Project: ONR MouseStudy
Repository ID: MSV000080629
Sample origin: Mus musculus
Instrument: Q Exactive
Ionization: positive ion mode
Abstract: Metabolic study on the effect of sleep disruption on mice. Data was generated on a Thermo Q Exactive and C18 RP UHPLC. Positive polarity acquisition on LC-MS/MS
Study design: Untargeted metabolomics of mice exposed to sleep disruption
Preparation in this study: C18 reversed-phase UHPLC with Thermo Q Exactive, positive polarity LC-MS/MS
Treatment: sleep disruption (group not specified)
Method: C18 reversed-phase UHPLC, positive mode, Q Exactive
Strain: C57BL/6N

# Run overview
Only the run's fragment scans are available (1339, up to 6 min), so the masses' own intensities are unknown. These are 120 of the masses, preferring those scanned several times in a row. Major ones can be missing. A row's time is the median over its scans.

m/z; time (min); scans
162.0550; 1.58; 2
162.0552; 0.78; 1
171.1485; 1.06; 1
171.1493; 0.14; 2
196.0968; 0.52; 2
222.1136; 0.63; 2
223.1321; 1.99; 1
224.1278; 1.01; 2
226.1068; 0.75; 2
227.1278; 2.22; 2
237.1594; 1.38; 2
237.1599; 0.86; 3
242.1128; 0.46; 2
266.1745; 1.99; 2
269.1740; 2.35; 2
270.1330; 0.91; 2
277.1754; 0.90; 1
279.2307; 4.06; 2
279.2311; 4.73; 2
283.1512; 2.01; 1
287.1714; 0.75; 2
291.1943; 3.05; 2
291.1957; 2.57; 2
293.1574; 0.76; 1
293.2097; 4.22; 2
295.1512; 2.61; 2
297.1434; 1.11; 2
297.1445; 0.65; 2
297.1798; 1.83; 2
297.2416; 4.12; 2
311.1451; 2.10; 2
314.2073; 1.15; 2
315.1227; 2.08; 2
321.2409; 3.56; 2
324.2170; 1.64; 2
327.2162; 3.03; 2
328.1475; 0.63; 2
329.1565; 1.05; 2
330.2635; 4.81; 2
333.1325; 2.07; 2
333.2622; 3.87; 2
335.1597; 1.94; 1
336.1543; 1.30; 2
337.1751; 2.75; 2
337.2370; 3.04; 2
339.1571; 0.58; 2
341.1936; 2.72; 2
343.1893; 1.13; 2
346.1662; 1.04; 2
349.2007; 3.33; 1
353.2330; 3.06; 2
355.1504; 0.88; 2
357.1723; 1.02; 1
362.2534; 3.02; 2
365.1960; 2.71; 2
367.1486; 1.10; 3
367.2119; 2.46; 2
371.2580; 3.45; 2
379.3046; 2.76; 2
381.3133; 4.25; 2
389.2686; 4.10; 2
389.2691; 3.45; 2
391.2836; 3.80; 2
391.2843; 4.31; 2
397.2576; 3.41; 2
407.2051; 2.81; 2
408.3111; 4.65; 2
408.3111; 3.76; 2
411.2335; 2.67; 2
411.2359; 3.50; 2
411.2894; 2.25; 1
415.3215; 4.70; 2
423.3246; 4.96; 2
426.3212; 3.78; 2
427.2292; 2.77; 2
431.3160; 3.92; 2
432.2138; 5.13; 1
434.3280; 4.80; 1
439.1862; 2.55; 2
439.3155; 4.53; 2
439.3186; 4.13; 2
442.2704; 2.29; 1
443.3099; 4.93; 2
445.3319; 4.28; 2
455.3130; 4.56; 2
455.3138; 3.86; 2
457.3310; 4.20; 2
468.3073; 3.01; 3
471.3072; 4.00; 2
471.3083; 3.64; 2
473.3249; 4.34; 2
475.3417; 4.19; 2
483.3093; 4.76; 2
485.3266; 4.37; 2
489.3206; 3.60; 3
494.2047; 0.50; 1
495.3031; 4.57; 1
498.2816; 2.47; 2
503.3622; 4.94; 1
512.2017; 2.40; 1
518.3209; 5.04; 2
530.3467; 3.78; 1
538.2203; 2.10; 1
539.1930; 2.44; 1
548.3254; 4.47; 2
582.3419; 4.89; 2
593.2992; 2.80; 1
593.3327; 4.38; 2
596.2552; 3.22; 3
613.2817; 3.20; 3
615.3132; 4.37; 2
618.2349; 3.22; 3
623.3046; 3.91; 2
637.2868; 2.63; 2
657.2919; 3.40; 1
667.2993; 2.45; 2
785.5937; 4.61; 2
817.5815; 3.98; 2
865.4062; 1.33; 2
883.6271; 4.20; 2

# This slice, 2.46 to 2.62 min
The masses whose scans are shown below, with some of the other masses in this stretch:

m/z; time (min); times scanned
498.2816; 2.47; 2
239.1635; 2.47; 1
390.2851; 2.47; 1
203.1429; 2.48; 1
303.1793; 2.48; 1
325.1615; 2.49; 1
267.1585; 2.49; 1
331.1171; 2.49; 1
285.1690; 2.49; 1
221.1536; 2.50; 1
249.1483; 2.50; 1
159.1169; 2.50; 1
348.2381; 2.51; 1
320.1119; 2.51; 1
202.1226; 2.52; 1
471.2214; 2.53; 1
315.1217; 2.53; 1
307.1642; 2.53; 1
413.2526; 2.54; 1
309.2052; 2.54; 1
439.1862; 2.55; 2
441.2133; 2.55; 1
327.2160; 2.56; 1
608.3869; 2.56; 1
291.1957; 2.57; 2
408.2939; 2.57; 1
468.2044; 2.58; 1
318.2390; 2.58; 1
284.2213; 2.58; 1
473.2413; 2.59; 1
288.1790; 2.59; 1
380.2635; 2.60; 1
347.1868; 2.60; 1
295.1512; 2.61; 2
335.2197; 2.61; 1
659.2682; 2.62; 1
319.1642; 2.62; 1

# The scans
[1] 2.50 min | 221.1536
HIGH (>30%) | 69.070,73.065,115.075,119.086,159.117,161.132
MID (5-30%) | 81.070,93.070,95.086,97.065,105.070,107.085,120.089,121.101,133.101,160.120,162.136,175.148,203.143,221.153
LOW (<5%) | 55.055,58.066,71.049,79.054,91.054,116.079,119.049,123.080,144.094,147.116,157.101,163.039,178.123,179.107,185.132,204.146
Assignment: Likely formula C14H20O2 ([M+H]+, ion C14H21O2+).
Fragment ions: 221.153: precursor; 203.143: C14H19O+ (loss of H2O); 185.132: C14H17+ (loss of 2 H2O); 175.148: C13H19+ (loss of CH2O2); 161.132: C12H17+ (loss of C2H4O2); 159.117: C12H15+ (loss of C2H6O2); 123.080: C8H11O+ (loss of C6H10O); 119.086: C9H11+; 119.049: C8H7O+; 115.075: C6H11O2+; 107.085: C8H11+; 105.070: C8H9+; 97.065: C6H9O+; 95.086: C7H11+; 93.070: C7H9+; 81.070: C6H9+; 73.065: C4H9O+; 69.070: C5H9+

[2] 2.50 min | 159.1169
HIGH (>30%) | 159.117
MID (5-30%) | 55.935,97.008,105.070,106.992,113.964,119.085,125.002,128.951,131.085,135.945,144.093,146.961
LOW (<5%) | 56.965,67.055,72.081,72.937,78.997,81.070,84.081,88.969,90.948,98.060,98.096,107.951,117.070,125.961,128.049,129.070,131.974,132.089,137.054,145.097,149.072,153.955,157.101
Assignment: Tentative composition C12H15+.

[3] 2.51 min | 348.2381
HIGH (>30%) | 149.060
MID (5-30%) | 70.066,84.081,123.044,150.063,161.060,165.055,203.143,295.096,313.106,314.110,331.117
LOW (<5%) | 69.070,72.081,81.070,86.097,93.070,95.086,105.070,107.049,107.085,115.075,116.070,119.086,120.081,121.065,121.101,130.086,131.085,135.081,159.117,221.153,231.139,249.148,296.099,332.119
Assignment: Low-mass fragments fit 84.081 C5H10N+, 70.066 C4H8N+. Formula candidates: C17H34NO6+, score 0.20. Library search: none.

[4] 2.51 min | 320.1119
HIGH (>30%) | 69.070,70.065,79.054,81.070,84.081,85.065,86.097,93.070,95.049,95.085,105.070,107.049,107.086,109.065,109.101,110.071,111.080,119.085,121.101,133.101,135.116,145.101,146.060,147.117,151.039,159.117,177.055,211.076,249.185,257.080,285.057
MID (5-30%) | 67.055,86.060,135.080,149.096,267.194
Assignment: Tentative composition C16H18NO6+.
Fragment ions: 257.080: C15H13O4+ (loss of CH5NO2); 211.076: C14H11O2+; 177.055: C10H9O3+; 159.117: C12H15+; 151.039: C8H7O3+; 149.096: C10H13O+; 147.117: C11H15+; 135.116: C10H15+; 135.080: C9H11O+; 119.085: C9H11+; 111.080: C7H11O+; 109.101: C8H13+; 109.065: C7H9O+; 107.086: C8H11+; 107.049: C7H7O+; 105.070: C8H9+; 95.085: C7H11+; 95.049: C6H7O+; 93.070: C7H9+; 85.065: C5H9O+; 81.070: C6H9+; 79.054: C6H7+; 69.070: C5H9+; 67.055: C5H7+

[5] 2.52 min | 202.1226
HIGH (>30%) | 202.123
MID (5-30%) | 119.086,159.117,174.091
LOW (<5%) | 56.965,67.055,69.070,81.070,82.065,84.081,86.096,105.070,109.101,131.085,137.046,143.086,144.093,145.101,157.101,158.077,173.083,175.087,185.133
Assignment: Tentative composition C13H16NO+.
Fragment ions: 202.123: precursor; 174.091: C11H12NO+ (loss of C2H4); 159.117: C12H15+ (loss of HNCO); 119.086: C9H11+ (loss of C4H5NO); 69.070: C5H9+

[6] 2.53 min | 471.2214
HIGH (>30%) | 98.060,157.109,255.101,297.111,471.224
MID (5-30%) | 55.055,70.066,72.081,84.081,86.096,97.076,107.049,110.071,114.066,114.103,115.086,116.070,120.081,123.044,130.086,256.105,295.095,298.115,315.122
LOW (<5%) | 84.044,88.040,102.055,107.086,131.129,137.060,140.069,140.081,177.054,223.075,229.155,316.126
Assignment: Low-mass fragments fit 131.129 C5H15N4+, 120.081 C8H10N+, 116.070 C5H10NO2+, 115.086 C5H11N2O+, 102.055 C4H8NO2+, 97.076 C5H9N2+, 86.096 C5H12N+, 84.081 C5H10N+, 84.044 C4H6NO+, 72.081 C4H10N+, 70.066 C4H8N+, 55.055 C4H7+. Formula: undetermined. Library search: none.

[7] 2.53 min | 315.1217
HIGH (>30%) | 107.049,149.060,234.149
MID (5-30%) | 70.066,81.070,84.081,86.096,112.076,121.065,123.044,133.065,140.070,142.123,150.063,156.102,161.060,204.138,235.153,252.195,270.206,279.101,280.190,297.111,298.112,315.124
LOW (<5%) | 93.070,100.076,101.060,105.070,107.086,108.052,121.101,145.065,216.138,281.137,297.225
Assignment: Neutral losses: H2O to 297.111, 2 H2O to 279.101. Low-mass fragments fit 86.096 C5H12N+, 84.081 C5H10N+, 81.070 C6H9+, 70.066 C4H8N+. Formula: undetermined. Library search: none.

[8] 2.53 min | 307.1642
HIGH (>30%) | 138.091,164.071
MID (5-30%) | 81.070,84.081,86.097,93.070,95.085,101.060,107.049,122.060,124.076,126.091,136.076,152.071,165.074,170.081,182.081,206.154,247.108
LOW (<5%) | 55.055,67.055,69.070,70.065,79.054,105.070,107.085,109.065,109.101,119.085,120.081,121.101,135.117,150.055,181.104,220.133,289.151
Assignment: Tentative composition C16H23N2O4+.
Fragment ions: 247.108: C13H15N2O3+ (loss of C3H8O); 206.154: C13H20NO+; 182.081: C9H12NO3+; 170.081: C8H12NO3+; 164.071: C9H10NO2+; 152.071: C8H10NO2+; 138.091: C8H12NO+; 136.076: C8H10NO+; 126.091: C7H12NO+; 124.076: C7H10NO+; 122.060: C7H8NO+; 120.081: C8H10N+; 119.085: C9H11+; 107.085: C8H11+; 107.049: C7H7O+; 105.070: C8H9+; 101.060: C5H9O2+; 95.085: C7H11+; 93.070: C7H9+; 86.097: C5H12N+; 84.081: C5H10N+; 81.070: C6H9+; 67.055: C5H7+; 55.055: C4H7+

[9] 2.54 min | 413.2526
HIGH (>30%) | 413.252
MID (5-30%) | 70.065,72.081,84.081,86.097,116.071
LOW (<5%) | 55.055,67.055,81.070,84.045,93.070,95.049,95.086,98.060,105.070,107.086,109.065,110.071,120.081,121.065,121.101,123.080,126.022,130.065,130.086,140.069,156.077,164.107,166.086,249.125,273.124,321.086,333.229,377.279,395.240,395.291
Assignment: Tentative composition C23H33N4O3+. This scan alone may not settle the call.
Fragment ions: 413.252: precursor; 333.229: C18H29N4O2+ (loss of C5H4O); 273.124: C15H17N2O3+; 249.125: C13H17N2O3+; 166.086: C9H12NO2+; 164.107: C10H14NO+; 156.077: C6H10N3O2+; 140.069: C5H8N4O+•; 130.086: C6H12NO2+; 130.065: C9H8N+; 123.080: C8H11O+; 121.065: C8H9O+; 120.081: C8H10N+; 116.071: C5H10NO2+; 110.071: C5H8N3+; 109.065: C7H9O+; 107.086: C8H11+; 105.070: C8H9+; 98.060: C5H8NO+; 95.086: C7H11+; 95.049: C6H7O+; 93.070: C7H9+; 86.097: C5H12N+; 84.081: C5H10N+; 84.045: C4H6NO+; 81.070: C6H9+; 72.081: C4H10N+; 70.065: C4H8N+; 67.055: C5H7+; 55.055: C4H7+

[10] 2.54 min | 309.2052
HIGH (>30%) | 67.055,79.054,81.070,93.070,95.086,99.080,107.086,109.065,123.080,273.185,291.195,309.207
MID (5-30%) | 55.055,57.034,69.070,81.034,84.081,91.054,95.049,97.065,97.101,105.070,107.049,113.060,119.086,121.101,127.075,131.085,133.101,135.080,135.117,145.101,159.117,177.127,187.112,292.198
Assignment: Neutral losses: H2O to 291.195, 2 H2O to 273.185. Low-mass fragments fit 159.117 C12H15+, 135.117 C10H15+, 131.085 C10H11+, 119.086 C9H11+, 107.086 C8H11+, 105.070 C8H9+, 97.101 C7H13+, 95.086 C7H11+, 93.070 C7H9+, 91.054 C7H7+, 84.081 C5H10N+, 81.070 C6H9+, 79.054 C6H7+, 69.070 C5H9+, 67.055 C5H7+, 57.034 C3H5O+, 55.055 C4H7+. Formula: undetermined. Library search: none.

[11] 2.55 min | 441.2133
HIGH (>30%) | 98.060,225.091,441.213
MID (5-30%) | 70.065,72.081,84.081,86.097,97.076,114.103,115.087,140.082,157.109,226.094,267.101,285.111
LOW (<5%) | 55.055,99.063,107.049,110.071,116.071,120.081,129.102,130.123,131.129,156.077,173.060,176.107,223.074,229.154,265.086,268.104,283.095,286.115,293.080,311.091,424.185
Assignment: Likely formula C23H28N4O5 ([M+H]+, ion C23H29N4O5+).
Fragment ions: 441.213: precursor; 424.185: C23H26N3O5+ (loss of NH3); 311.091: C18H15O5+; 285.111: C17H17O4+; 283.095: C17H15O4+; 267.101: C17H15O3+; 265.086: C17H13O3+; 229.154: C11H21N2O3+; 225.091: C15H13O2+; 176.107: C11H14NO+; 173.060: C11H9O2+; 157.109: C6H13N4O+; 156.077: C6H10N3O2+; 140.082: C6H10N3O+; 131.129: C5H15N4+; 130.123: C7H16NO+; 120.081: C8H10N+; 116.071: C5H10NO2+; 115.087: C5H11N2O+; 114.103: C5H12N3+; 110.071: C5H8N3+; 107.049: C7H7O+; 98.060: C5H8NO+; 97.076: C5H9N2+; 86.097: C5H12N+; 84.081: C5H10N+; 72.081: C4H10N+; 70.065: C4H8N+; 55.055: C4H7+
Candidates for C23H28N4O5 [M+H]+, with the chance of each: 0.13 N=C(N)NCCCCNC(=O)C1c2cc(CCC(=O)O)ccc2OC1c1ccc(O)cc1 (in silico); 0.03 N=C(N)NCCCCNC(=O)C1C(c2ccc(O)cc2)C(C(=O)O)C1c1ccc(O)cc1 (in silico); 0.84 not listed

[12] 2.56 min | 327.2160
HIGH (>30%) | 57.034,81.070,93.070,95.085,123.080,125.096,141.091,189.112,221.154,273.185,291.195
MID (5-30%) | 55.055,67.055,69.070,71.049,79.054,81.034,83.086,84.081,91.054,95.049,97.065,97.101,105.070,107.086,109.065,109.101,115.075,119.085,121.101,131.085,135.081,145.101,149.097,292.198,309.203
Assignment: Neutral losses: 2 H2O to 291.195, 3 H2O to 273.185. Low-mass fragments fit 149.097 C10H13O+, 131.085 C10H11+, 119.085 C9H11+, 109.101 C8H13+, 107.086 C8H11+, 105.070 C8H9+, 97.101 C7H13+, 95.085 C7H11+, 93.070 C7H9+, 91.054 C7H7+, 84.081 C5H10N+, 83.086 C6H11+, 81.070 C6H9+, 79.054 C6H7+, 69.070 C5H9+, 67.055 C5H7+, 57.034 C3H5O+, 55.055 C4H7+. Formula: undetermined. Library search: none.

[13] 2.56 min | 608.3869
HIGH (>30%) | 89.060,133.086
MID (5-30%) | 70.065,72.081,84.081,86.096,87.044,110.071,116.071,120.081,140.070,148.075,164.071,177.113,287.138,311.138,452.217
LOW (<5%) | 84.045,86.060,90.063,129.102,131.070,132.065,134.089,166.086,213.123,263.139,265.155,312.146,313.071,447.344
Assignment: Tentative composition C26H58NO14+.
Fragment ions: 311.138: C15H21NO6+•; 177.113: C8H17O4+; 164.071: C9H10NO2+; 89.060: C4H9O2+; 87.044: C4H7O2+

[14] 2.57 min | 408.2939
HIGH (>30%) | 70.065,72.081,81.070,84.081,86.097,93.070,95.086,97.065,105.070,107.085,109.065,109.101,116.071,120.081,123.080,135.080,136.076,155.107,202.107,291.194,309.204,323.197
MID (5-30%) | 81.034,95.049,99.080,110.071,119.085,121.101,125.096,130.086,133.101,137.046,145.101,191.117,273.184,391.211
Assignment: Low-mass fragments fit 120.081 C8H10N+, 119.085 C9H11+, 116.071 C5H10NO2+, 109.101 C8H13+, 107.085 C8H11+, 105.070 C8H9+, 95.086 C7H11+, 93.070 C7H9+, 86.097 C5H12N+, 84.081 C5H10N+, 81.070 C6H9+, 72.081 C4H10N+, 70.065 C4H8N+. Formula candidates: C20H42NO7+, score 0.30. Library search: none.

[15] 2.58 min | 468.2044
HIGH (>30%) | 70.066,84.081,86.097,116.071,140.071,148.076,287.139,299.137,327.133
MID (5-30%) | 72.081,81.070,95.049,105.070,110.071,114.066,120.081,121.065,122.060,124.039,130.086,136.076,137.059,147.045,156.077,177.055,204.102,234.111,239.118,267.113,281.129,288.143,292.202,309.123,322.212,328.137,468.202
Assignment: Tentative composition C23H34NO7S+. This spectrum alone may not be enough to confirm it.
Fragment ions: 468.202: precursor; 322.212: C19H30O4+•; 299.137: C14H21NO6+•; 234.111: C13H16NO3+; 204.102: C12H14NO2+; 177.055: C10H9O3+; 148.076: C9H10NO+; 147.045: C9H7O2+; 140.071: C7H10NO2+; 137.059: C8H9O2+; 136.076: C8H10NO+; 130.086: C6H12NO2+; 124.039: C6H6NO2+; 122.060: C7H8NO+; 121.065: C8H9O+; 120.081: C8H10N+; 116.071: C5H10NO2+; 105.070: C8H9+; 95.049: C6H7O+; 86.097: C5H12N+; 84.081: C5H10N+; 81.070: C6H9+; 72.081: C4H10N+; 70.066: C4H8N+

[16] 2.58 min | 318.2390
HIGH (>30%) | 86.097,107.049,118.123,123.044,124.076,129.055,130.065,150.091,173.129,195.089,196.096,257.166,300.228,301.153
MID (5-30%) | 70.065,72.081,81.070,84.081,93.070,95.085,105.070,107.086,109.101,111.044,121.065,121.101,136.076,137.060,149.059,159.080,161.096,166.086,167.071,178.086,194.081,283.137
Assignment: Neutral losses: H2O to 300.228. Low-mass fragments fit 118.123 C6H16NO+, 109.101 C8H13+, 107.086 C8H11+, 105.070 C8H9+, 95.085 C7H11+, 93.070 C7H9+, 86.097 C5H12N+, 84.081 C5H10N+, 81.070 C6H9+, 72.081 C4H10N+, 70.065 C4H8N+. Formula: undetermined. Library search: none.

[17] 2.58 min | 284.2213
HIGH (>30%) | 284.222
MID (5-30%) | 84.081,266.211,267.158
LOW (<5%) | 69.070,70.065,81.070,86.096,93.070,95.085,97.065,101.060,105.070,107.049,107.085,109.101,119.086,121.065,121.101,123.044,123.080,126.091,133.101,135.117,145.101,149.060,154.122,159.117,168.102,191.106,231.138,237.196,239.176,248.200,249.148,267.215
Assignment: Likely formula C16H29NO3 ([M+H]+, ion C16H30NO3+).
Fragment ions: 284.222: precursor; 266.211: C16H28NO2+ (loss of H2O); 248.200: C16H26NO+ (loss of 2 H2O); 168.102: C9H14NO2+; 154.122: C9H16NO+; 149.060: C9H9O2+; 135.117: C10H15+; 126.091: C7H12NO+; 123.080: C8H11O+; 123.044: C7H7O2+; 121.065: C8H9O+; 119.086: C9H11+; 109.101: C8H13+; 107.085: C8H11+; 107.049: C7H7O+; 105.070: C8H9+; 101.060: C5H9O2+; 97.065: C6H9O+; 95.085: C7H11+; 93.070: C7H9+; 86.096: C5H12N+; 84.081: C5H10N+; 81.070: C6H9+; 70.065: C4H8N+; 69.070: C5H9+

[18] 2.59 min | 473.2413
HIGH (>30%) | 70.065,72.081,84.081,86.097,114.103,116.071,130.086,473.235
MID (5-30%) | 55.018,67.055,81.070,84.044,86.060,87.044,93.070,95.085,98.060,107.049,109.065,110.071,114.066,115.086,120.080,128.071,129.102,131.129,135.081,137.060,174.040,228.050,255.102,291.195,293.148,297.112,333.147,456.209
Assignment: Low-mass fragments fit 131.129 C5H15N4+, 120.080 C8H10N+, 116.071 C5H10NO2+, 115.086 C5H11N2O+, 95.085 C7H11+, 93.070 C7H9+, 87.044 C4H7O2+, 86.097 C5H12N+, 86.060 C4H8NO+, 84.081 C5H10N+, 84.044 C4H6NO+, 81.070 C6H9+, 72.081 C4H10N+, 70.065 C4H8N+, 67.055 C5H7+, 55.018 C3H3O+. Formula: undetermined. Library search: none.

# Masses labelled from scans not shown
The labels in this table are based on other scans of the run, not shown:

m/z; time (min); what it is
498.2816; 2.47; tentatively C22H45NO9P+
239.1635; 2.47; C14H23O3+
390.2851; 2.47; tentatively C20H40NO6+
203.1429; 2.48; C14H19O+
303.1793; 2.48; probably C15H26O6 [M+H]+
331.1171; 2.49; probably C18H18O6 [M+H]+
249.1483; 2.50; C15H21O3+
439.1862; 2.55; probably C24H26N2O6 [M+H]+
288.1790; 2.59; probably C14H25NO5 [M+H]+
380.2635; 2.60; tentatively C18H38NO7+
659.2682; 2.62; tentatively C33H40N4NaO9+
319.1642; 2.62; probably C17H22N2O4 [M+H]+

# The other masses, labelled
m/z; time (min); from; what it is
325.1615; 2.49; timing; probably [M+Na]+ of the molecule that gives 303.1793 (C15H26O6)
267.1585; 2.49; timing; probably [M+H-2H2O]+ of the molecule that gives 303.1793 (C15H26O6)
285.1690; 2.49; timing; probably [M+H-H2O]+ of the molecule that gives 303.1793 (C15H26O6)
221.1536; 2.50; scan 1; probably C14H20O2 [M+H]+
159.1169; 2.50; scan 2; tentatively C12H15+
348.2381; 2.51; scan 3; unknown
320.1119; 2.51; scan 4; tentatively C16H18NO6+
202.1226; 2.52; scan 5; tentatively C13H16NO+
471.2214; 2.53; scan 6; unknown
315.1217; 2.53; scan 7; unknown
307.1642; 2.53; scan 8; tentatively C16H23N2O4+
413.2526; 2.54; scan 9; tentatively C23H33N4O3+
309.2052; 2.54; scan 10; unknown
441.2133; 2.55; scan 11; probably C23H28N4O5 [M+H]+
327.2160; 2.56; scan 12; unknown
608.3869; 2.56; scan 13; tentatively C26H58NO14+
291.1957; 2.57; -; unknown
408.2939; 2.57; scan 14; unknown
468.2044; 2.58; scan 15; tentatively C23H34NO7S+
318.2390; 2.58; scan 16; unknown
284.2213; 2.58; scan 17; probably C16H29NO3 [M+H]+
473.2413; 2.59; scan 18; unknown
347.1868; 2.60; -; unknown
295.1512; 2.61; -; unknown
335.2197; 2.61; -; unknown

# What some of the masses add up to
- At 2.48 min, 4 masses probably come from one molecule, C15H26O6: 303.1793 [M+H]+, 325.1615 [M+Na]+, 285.1690 [M+H-H2O]+ and 267.1585 [M+H-2H2O]+.